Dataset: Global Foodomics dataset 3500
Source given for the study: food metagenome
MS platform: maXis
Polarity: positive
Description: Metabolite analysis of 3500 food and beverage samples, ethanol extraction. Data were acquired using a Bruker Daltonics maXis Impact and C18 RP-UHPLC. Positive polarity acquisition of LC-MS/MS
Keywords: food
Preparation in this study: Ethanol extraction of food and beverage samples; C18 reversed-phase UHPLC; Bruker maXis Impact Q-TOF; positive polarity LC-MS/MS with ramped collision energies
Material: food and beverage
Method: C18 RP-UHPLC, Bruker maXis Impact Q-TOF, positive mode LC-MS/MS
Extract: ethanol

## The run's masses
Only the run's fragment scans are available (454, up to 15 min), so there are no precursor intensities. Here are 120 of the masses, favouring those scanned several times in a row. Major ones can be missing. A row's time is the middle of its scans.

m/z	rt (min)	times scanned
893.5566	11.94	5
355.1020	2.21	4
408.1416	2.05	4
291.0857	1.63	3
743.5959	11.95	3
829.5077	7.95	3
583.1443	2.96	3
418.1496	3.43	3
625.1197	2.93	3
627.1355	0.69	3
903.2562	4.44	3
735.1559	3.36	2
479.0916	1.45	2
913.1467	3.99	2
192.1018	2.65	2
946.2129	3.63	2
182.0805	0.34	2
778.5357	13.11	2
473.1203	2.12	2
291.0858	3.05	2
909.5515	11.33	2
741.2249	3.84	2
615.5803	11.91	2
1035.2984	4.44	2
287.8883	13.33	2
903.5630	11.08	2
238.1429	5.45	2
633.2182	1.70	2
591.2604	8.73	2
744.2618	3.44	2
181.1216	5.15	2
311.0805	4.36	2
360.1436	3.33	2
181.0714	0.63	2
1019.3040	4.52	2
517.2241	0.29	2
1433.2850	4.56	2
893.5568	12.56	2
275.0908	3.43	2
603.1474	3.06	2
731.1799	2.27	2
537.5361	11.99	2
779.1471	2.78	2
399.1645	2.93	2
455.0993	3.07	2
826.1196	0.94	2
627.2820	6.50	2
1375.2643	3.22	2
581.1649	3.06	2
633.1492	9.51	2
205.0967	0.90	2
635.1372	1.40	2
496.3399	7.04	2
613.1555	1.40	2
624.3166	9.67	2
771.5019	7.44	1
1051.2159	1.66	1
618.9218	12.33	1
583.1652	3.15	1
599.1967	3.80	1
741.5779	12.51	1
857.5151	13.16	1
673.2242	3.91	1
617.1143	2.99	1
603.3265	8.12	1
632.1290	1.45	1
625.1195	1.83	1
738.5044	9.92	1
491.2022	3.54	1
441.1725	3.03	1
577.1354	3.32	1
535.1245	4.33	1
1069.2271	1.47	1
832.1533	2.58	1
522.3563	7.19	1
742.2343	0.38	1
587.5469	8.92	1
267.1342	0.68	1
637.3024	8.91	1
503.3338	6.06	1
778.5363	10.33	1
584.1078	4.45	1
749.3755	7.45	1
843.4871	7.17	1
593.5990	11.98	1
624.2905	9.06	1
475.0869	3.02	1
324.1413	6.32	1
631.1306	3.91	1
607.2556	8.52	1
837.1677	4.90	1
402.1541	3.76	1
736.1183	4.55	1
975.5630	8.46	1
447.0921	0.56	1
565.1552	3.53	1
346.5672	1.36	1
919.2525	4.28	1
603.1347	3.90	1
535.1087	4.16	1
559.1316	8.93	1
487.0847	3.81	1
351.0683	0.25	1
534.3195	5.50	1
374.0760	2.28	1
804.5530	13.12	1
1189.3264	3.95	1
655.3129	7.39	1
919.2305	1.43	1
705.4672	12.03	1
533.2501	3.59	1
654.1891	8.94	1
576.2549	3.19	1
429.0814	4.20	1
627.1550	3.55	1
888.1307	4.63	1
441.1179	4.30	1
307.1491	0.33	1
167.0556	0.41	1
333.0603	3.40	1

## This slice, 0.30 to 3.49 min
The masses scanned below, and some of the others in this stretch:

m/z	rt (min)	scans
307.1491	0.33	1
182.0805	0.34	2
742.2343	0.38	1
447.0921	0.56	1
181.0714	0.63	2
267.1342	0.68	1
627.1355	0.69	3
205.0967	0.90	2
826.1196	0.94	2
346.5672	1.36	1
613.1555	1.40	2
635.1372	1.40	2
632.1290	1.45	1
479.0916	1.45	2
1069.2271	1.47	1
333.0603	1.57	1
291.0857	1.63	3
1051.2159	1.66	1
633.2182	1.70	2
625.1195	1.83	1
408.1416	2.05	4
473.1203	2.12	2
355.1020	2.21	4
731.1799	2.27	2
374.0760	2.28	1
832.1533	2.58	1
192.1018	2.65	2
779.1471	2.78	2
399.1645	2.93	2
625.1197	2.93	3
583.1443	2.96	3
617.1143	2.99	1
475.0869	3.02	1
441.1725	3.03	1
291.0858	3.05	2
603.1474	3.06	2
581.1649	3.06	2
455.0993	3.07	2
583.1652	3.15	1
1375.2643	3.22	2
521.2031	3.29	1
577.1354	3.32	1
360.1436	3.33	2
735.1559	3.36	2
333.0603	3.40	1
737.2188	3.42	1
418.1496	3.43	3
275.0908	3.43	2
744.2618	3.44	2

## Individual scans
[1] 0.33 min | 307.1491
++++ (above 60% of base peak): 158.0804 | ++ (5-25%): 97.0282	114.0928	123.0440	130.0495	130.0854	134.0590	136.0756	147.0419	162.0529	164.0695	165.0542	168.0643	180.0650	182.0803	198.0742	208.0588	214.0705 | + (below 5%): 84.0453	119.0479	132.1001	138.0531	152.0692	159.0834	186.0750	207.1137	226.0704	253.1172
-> Ion formula probably C12H23N2O7+.
Annotated peaks: 97.0282: C5H5O2+; 123.0440: C7H7O2+; 130.0495: C5H8NO3+; 130.0854: C6H12NO2+; 134.0590: C8H8NO+; 136.0756: C8H10NO+; 152.0692: C8H10NO2+; 158.0804: C7H12NO3+; 164.0695: C9H10NO2+; 165.0542: C9H9O3+; 168.0643: C8H10NO3+; 180.0650: C9H10NO3+; 182.0803: C9H12NO3+; 198.0742: C9H12NO4+; 208.0588: C10H10NO4+; 214.0705: C9H12NO5+; 226.0704: C10H12NO5+

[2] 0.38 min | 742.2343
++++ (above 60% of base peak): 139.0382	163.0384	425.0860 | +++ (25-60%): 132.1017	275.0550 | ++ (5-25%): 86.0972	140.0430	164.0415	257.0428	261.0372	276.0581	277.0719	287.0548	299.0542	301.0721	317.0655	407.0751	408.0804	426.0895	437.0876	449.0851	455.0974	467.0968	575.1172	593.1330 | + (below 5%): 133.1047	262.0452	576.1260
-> Ion formula probably C36H40NO16+.
Annotated peaks: 86.0972: C5H12N+; 132.1017: C6H14NO2+; 163.0384: C9H7O3+; 257.0428: C14H9O5+; 261.0372: C13H9O6+; 275.0550: C14H11O6+; 287.0548: C15H11O6+; 299.0542: C16H11O6+; 317.0655: C16H13O7+; 407.0751: C22H15O8+; 425.0860: C22H17O9+; 449.0851: C24H17O9+; 455.0974: C23H19O10+; 467.0968: C24H19O10+

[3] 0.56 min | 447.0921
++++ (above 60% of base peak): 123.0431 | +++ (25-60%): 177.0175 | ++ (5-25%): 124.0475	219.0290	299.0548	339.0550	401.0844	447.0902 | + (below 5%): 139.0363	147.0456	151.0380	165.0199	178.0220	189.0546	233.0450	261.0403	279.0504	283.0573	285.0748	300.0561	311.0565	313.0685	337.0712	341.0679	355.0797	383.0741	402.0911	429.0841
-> The ion is C21H19O11+.
Annotated peaks: 123.0431: C7H7O2+; 177.0175: C9H5O4+; 219.0290: C11H7O5+; 299.0548: C16H11O6+; 401.0844: C20H17O9+; 447.0902: precursor

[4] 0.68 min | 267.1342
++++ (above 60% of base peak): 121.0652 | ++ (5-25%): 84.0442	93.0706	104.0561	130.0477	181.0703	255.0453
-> [M+H]+ of C13H18N2O4, probably gamma-glutamyltyramine, NC(CCC(=O)NCCc1ccc(O)cc1)C(=O)O.
Structure candidates for C13H18N2O4 [M+H]+, most likely first: gamma-glutamyltyramine, NC(CCC(=O)NCCc1ccc(O)cc1)C(=O)O: 0.72; something else: 0.28
Annotated peaks: 84.0442: C4H6NO+; 93.0706: C7H9+; 121.0652: C8H9O+ (piece *CCc1ccc(O)cc1)

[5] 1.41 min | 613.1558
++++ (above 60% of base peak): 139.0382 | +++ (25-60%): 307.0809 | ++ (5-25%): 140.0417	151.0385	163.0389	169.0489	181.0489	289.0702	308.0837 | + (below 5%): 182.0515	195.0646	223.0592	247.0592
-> The ion is C30H29O14+. Class: Flavonoids.
Annotated peaks: 151.0385: C8H7O3+; 163.0389: C9H7O3+; 169.0489: C8H9O4+; 181.0489: C9H9O4+; 289.0702: C15H13O6+; 307.0809: C15H15O7+

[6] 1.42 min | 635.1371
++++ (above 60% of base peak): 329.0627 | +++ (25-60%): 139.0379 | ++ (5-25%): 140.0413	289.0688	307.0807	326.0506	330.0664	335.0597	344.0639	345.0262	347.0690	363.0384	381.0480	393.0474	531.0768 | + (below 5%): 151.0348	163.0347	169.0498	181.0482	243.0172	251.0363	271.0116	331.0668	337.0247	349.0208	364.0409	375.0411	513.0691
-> The ion is C30H28NaO14+. Class: Flavonoids.
Annotated peaks: 151.0348: C6H8NaO3+; 169.0498: C8H9O4+; 181.0482: C9H9O4+; 307.0807: C15H15O7+; 335.0597: C12H15O11+; 531.0768: C24H19O14+

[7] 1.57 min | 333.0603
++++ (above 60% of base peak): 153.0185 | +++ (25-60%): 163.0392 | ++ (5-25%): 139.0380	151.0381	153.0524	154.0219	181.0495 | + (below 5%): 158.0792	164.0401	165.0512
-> The ion is C16H13O8+.
Annotated peaks: 151.0381: C8H7O3+; 153.0185: C7H5O4+; 163.0392: C9H7O3+; 181.0495: C9H9O4+

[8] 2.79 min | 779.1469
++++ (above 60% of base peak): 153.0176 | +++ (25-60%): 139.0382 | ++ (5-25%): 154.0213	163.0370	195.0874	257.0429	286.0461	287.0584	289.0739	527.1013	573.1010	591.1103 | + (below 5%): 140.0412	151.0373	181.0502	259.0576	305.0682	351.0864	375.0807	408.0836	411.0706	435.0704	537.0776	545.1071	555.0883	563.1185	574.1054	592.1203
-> Likely formula C37H30O19 ([M+H]+, ion C37H31O19+).
Structure candidates for C37H30O19 [M+H]+, most likely first: O=C(OC1Cc2c(O)cc(O)cc2OC1C1=CC(=O)C2(O)Oc3c(O)c(O)cc(C4Oc5cc(O)cc(O)c5CC4O)c3C1C2(O)O)c1cc(O)c(O)c(O)c1: 0.06; O=C(OC1Cc2c(O)cc(O)cc2OC1c1cc(O)c(O)c2c1C1C(C3Oc4cc(O)cc(O)c4CC3O)=CC(=O)C(O)(O2)C1(O)O)c1cc(O)c(O)c(O)c1: 0.05; something else: 0.89
Annotated peaks: 151.0373: C8H7O3+; 153.0176: C7H5O4+; 257.0429: C14H9O5+; 259.0576: C14H11O5+; 286.0461: C15H10O6+•; 287.0584: C8H15O11+; 527.1013: C22H23O15+; 545.1071: C29H21O11+; 573.1010: C30H21O12+; 591.1103: C30H23O13+

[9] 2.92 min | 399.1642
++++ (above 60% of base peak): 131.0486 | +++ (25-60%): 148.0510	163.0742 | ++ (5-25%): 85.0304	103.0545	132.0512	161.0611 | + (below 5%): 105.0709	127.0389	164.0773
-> Likely formula C19H26O9 ([M+H]+, ion C19H27O9+).
Annotated peaks: 103.0545: C8H7+; 131.0486: C9H7O+; 148.0510: C9H8O2+•; 163.0742: C10H11O2+

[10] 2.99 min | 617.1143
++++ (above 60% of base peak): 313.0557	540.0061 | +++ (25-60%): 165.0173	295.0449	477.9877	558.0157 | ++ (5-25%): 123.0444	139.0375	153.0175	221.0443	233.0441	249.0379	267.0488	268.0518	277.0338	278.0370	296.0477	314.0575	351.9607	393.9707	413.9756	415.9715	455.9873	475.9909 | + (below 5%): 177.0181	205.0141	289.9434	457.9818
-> Likely formula C28H24O16 ([M+H]+, ion C28H25O16+). Class: Flavonoids.
Annotated peaks: 123.0444: C7H7O2+; 153.0175: C7H5O4+; 165.0173: C8H5O4+; 177.0181: C9H5O4+; 221.0443: C11H9O5+; 233.0441: C12H9O5+; 249.0379: C12H9O6+; 267.0488: C12H11O7+; 277.0338: C13H9O7+; 295.0449: C13H11O8+; 313.0557: C13H13O9+

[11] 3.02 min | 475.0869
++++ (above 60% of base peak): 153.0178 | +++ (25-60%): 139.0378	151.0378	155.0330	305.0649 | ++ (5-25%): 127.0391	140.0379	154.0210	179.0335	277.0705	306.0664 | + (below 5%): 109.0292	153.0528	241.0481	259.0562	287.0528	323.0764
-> Likely formula C22H18O12 ([M+H]+, ion C22H19O12+).
Structure candidates for C22H18O12 [M+H]+, most likely first: O=C(OC1C(O)c2c(O)cc(O)cc2OC1c1cc(O)c(O)c(O)c1)c1cc(O)c(O)c(O)c1 (in silico): 0.11; O=C(OC1c2c(O)cc(O)cc2OC(c2cc(O)c(O)c(O)c2)C1O)c1cc(O)c(O)c(O)c1 (in silico): 0.07; O=C(OC1(O)Cc2c(O)cc(O)cc2OC1c1cc(O)c(O)c(O)c1)c1cc(O)c(O)c(O)c1: 0.03; something else: 0.79
Annotated peaks: 127.0391: C6H7O3+; 151.0378: C8H7O3+; 153.0178: C7H5O4+; 153.0528: C8H9O3+; 155.0330: C7H7O4+; 179.0335: C9H7O4+; 277.0705: C14H13O6+; 287.0528: C15H11O6+; 305.0649: C15H13O7+

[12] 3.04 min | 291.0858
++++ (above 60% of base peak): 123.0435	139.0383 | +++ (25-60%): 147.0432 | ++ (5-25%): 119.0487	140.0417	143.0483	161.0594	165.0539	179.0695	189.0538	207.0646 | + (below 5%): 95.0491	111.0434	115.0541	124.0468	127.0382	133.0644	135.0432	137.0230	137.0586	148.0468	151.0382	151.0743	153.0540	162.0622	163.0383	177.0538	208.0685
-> epicatechin, C15H14O6, [M+H]+, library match (level 2). SMILES c1(O)ccc(C2Oc3cc(O)cc(O)c3CC2O)cc1O The isomer 3`,4,4`,5,7-Pentahydroxyflavan (Oc1cc(O)c2c(c1)OC(c1ccc(O)c(O)c1)CC2O) fits about as well. Belongs to Phenylpropanoids and polyketides > Flavonoids.
Annotated peaks: 111.0434: C6H7O2+; 115.0541: C9H7+; 119.0487: C8H7O+; 123.0435: C7H7O2+; 127.0382: C6H7O3+; 133.0644: C9H9O+; 135.0432: C8H7O2+; 137.0230: C7H5O3+; 143.0483: C10H7O+; 147.0432: C9H7O2+; 151.0382: C8H7O3+; 153.0540: C8H9O3+; 161.0594: C10H9O2+; 163.0383: C9H7O3+; 165.0539: C9H9O3+; 177.0538: C10H9O3+; 179.0695: C10H11O3+; 189.0538: C11H9O3+; 207.0646: C11H11O4+

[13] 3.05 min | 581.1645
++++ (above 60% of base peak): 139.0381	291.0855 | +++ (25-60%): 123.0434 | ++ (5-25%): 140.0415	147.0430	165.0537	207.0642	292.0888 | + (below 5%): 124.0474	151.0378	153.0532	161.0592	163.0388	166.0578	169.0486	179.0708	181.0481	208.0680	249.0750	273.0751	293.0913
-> Elutes with scan 12, and together they fit one molecule, C15H14O6, as [M+H]+ there and [2M+H]+ here. So this ion is probably C30H29O12+.
Annotated peaks: 123.0434: C7H7O2+; 147.0430: C9H7O2+; 165.0537: C9H9O3+; 207.0642: C11H11O4+; 273.0751: C15H13O5+; 291.0855: C15H15O6+

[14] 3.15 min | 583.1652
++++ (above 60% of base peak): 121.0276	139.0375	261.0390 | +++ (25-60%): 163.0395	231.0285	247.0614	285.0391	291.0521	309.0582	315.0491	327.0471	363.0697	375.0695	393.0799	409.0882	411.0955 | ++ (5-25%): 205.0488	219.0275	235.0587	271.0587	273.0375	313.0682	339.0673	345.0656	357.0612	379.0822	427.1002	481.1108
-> Likely formula C26H30O15 ([M+H]+, ion C26H31O15+).
Structure candidates for C26H30O15 [M+H]+, most likely first: O=C(CC(=O)c1c(O)c(C2OCC(O)C(O)C2O)c(O)c(C2OC(CO)C(O)C(O)C2O)c1O)c1ccc(O)cc1: 0.12; something else: 0.88
Annotated peaks: 121.0276: C7H5O2+; 163.0395: C9H7O3+; 205.0488: C11H9O4+; 219.0275: C11H7O5+; 231.0285: C12H7O5+; 235.0587: C12H11O5+; 261.0390: C13H9O6+; 271.0587: C15H11O5+; 273.0375: C14H9O6+; 285.0391: C15H9O6+; 309.0582: C14H13O8+; 313.0682: C17H13O6+; 315.0491: C16H11O7+; 327.0471: C17H11O7+; 339.0673: C15H15O9+; 345.0656: C10H17O13+; 357.0612: C18H13O8+; 363.0697: C17H15O9+; 375.0695: C18H15O9+; 393.0799: C18H17O10+; 481.1108: C25H21O10+

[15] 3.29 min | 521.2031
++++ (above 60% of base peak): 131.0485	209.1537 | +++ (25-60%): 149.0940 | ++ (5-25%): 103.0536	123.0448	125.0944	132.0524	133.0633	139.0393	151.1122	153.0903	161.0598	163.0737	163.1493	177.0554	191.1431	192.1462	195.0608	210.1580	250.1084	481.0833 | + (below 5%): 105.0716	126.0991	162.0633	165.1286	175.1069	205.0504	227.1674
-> The ion is C26H33O11+.
Annotated peaks: 103.0536: C8H7+; 125.0944: C8H13O+; 131.0485: C9H7O+; 133.0633: C9H9O+; 151.1122: C10H15O+; 153.0903: C9H13O2+; 161.0598: C10H9O2+; 163.0737: C10H11O2+; 191.1431: C13H19O+; 209.1537: C13H21O2+

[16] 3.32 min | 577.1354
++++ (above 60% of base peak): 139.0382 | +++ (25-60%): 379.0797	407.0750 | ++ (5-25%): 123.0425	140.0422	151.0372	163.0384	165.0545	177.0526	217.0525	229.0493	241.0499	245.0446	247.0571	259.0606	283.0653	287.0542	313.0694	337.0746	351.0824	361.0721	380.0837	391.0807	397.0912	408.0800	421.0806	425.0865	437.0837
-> Ion formula probably C30H25O12+. Class: Flavonoids.
Annotated peaks: 123.0425: C7H7O2+; 151.0372: C8H7O3+; 163.0384: C9H7O3+; 165.0545: C9H9O3+; 177.0526: C10H9O3+; 229.0493: C13H9O4+; 241.0499: C14H9O4+; 245.0446: C13H9O5+; 259.0606: C14H11O5+; 287.0542: C15H11O6+; 313.0694: C17H13O6+; 351.0824: C20H15O6+; 379.0797: C21H15O7+; 391.0807: C22H15O7+; 397.0912: C21H17O8+; 407.0750: C22H15O8+; 425.0865: C22H17O9+; 437.0837: C23H17O9+

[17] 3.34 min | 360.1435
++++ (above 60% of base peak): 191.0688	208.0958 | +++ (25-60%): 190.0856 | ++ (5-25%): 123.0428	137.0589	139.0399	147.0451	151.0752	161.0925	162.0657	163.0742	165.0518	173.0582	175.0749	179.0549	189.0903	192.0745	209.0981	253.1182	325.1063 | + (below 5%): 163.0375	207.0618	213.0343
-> Likely formula C19H21NO6 ([M+H]+, ion C19H22NO6+). Class: Flavonoids.
Structure candidates for C19H21NO6 [M+H]+, most likely first: Oc1ccc(C2Oc3cc(O)c(C4CCCN4)c(O)c3CC2O)cc1O (in silico): 0.12; Oc1ccc(C2Oc3c(c(O)cc(O)c3C3CCCN3)CC2O)cc1O (in silico): 0.03; something else: 0.85
Annotated peaks: 123.0428: C7H7O2+; 137.0589: C8H9O2+; 151.0752: C9H11O2+; 163.0375: C9H7O3+; 163.0742: C10H11O2+; 173.0582: C11H9O2+; 175.0749: C11H11O2+; 179.0549: C6H11O6+; 189.0903: C12H13O2+; 190.0856: C11H12NO2+; 191.0688: C11H11O3+; 208.0958: C11H14NO3+; 325.1063: C19H17O5+

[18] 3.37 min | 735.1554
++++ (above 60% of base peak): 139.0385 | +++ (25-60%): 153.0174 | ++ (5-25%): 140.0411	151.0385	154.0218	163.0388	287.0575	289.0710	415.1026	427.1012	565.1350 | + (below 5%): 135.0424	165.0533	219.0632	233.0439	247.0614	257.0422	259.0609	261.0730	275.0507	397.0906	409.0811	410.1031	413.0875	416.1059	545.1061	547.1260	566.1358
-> Likely formula C36H30O17 ([M+H]+, ion C36H31O17+).
Annotated peaks: 135.0424: C8H7O2+; 151.0385: C8H7O3+; 153.0174: C7H5O4+; 163.0388: C9H7O3+; 257.0422: C14H9O5+; 289.0710: C15H13O6+; 415.1026: C21H19O9+; 427.1012: C22H19O9+; 565.1350: C29H25O12+

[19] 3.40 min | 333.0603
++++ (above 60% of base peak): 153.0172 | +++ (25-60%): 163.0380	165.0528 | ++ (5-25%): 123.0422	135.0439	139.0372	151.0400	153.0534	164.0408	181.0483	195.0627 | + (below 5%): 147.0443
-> The ion is C16H13O8+.
Annotated peaks: 135.0439: C8H7O2+; 147.0443: C9H7O2+; 153.0172: C7H5O4+; 153.0534: C8H9O3+; 163.0380: C9H7O3+; 165.0528: C9H9O3+; 181.0483: C9H9O4+

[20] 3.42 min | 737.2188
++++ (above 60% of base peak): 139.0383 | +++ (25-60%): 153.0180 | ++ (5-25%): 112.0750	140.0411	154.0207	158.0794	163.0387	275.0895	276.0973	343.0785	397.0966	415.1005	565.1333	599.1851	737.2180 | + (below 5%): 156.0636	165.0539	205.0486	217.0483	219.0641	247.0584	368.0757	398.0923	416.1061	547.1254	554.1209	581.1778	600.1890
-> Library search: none. Formula candidates: C36H37N2O15+, score 0.22.

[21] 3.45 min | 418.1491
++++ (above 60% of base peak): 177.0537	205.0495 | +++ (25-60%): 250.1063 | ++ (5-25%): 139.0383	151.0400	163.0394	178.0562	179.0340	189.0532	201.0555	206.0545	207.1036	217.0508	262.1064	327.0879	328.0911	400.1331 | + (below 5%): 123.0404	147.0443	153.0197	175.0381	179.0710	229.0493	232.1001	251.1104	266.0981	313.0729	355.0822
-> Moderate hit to N-ethyl-2-pyrrolidinone substituted flavan-3-ols (three hydroxy groups on B-ring), c1c(C2Oc3c(c(O)cc(O)c3C3CCC(=O)N3CC)CC2O)cc(O)c(O)c1O; C21H23NO8 as [M+H]+. The formula is firmer than the structure.
Annotated peaks: 163.0394: C9H7O3+; 175.0381: C10H7O3+; 177.0537: C10H9O3+; 189.0532: C11H9O3+; 205.0495: C11H9O4+; 250.1063: C13H16NO4+

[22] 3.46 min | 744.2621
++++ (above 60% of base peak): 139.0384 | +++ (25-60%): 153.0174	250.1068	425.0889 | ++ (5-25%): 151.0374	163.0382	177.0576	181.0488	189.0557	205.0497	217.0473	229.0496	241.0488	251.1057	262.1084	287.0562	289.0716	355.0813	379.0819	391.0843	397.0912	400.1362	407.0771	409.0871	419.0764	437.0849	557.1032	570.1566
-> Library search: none. Formula candidates: C40H42NO13+, score 0.19.

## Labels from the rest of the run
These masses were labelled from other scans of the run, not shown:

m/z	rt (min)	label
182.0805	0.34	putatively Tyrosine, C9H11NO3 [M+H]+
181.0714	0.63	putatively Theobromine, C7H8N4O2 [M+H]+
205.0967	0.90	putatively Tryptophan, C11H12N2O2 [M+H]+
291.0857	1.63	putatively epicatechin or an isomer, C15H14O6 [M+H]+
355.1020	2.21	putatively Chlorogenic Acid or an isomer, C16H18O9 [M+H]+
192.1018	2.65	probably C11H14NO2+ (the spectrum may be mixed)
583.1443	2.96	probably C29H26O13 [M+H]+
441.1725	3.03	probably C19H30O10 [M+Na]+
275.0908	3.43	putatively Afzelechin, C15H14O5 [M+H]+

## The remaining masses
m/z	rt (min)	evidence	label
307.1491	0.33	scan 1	tentatively C12H23N2O7+
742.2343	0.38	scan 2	tentatively C36H40NO16+
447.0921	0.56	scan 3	C21H19O11+
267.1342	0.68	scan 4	likely gamma-glutamyltyramine, C13H18N2O4 [M+H]+
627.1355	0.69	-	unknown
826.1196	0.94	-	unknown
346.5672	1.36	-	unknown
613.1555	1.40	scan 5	C30H29O14+
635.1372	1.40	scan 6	C30H28NaO14+
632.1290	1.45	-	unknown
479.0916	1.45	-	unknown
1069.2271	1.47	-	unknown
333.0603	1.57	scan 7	C16H13O8+
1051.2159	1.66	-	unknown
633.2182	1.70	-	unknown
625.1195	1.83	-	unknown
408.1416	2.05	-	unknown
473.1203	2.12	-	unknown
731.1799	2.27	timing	probably [2M+Na]+ of the molecule that gives 355.1020 (putatively Chlorogenic Acid or an isomer)
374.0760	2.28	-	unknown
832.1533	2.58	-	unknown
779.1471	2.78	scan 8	probably C37H30O19 [M+H]+
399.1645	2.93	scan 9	probably C19H26O9 [M+H]+
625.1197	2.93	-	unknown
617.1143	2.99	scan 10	probably C28H24O16 [M+H]+
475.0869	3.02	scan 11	probably C22H18O12 [M+H]+
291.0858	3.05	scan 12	putatively epicatechin or an isomer, C15H14O6 [M+H]+
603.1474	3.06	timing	probably [2M+Na]+ of the molecule that gives 291.0858 (putatively epicatechin or an isomer)
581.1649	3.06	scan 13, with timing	probably [2M+H]+ of the molecule that gives 291.0858 (putatively epicatechin or an isomer)
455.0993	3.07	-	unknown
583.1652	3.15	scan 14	probably C26H30O15 [M+H]+
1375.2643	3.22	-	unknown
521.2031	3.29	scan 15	C26H33O11+
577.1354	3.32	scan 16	tentatively C30H25O12+
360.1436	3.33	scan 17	probably C19H21NO6 [M+H]+
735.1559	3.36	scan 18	probably C36H30O17 [M+H]+
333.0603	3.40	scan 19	C16H13O8+
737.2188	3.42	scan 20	unknown
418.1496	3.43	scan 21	tentatively N-ethyl-2-pyrrolidinone substituted flavan-3-ols (three hydroxy groups on B-ring) or an isomer, C21H23NO8 [M+H]+
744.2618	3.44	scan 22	unknown

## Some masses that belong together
- At 2.21 min, 2 masses probably come from one molecule, putatively Chlorogenic Acid or an isomer (C16H18O9): 355.1020 [M+H]+ and 731.1799 [2M+Na]+.
- At 3.05 min, 3 masses probably come from one molecule, putatively epicatechin or an isomer (C15H14O6): 291.0858 [M+H]+, 581.1649 [2M+H]+ and 603.1474 [2M+Na]+.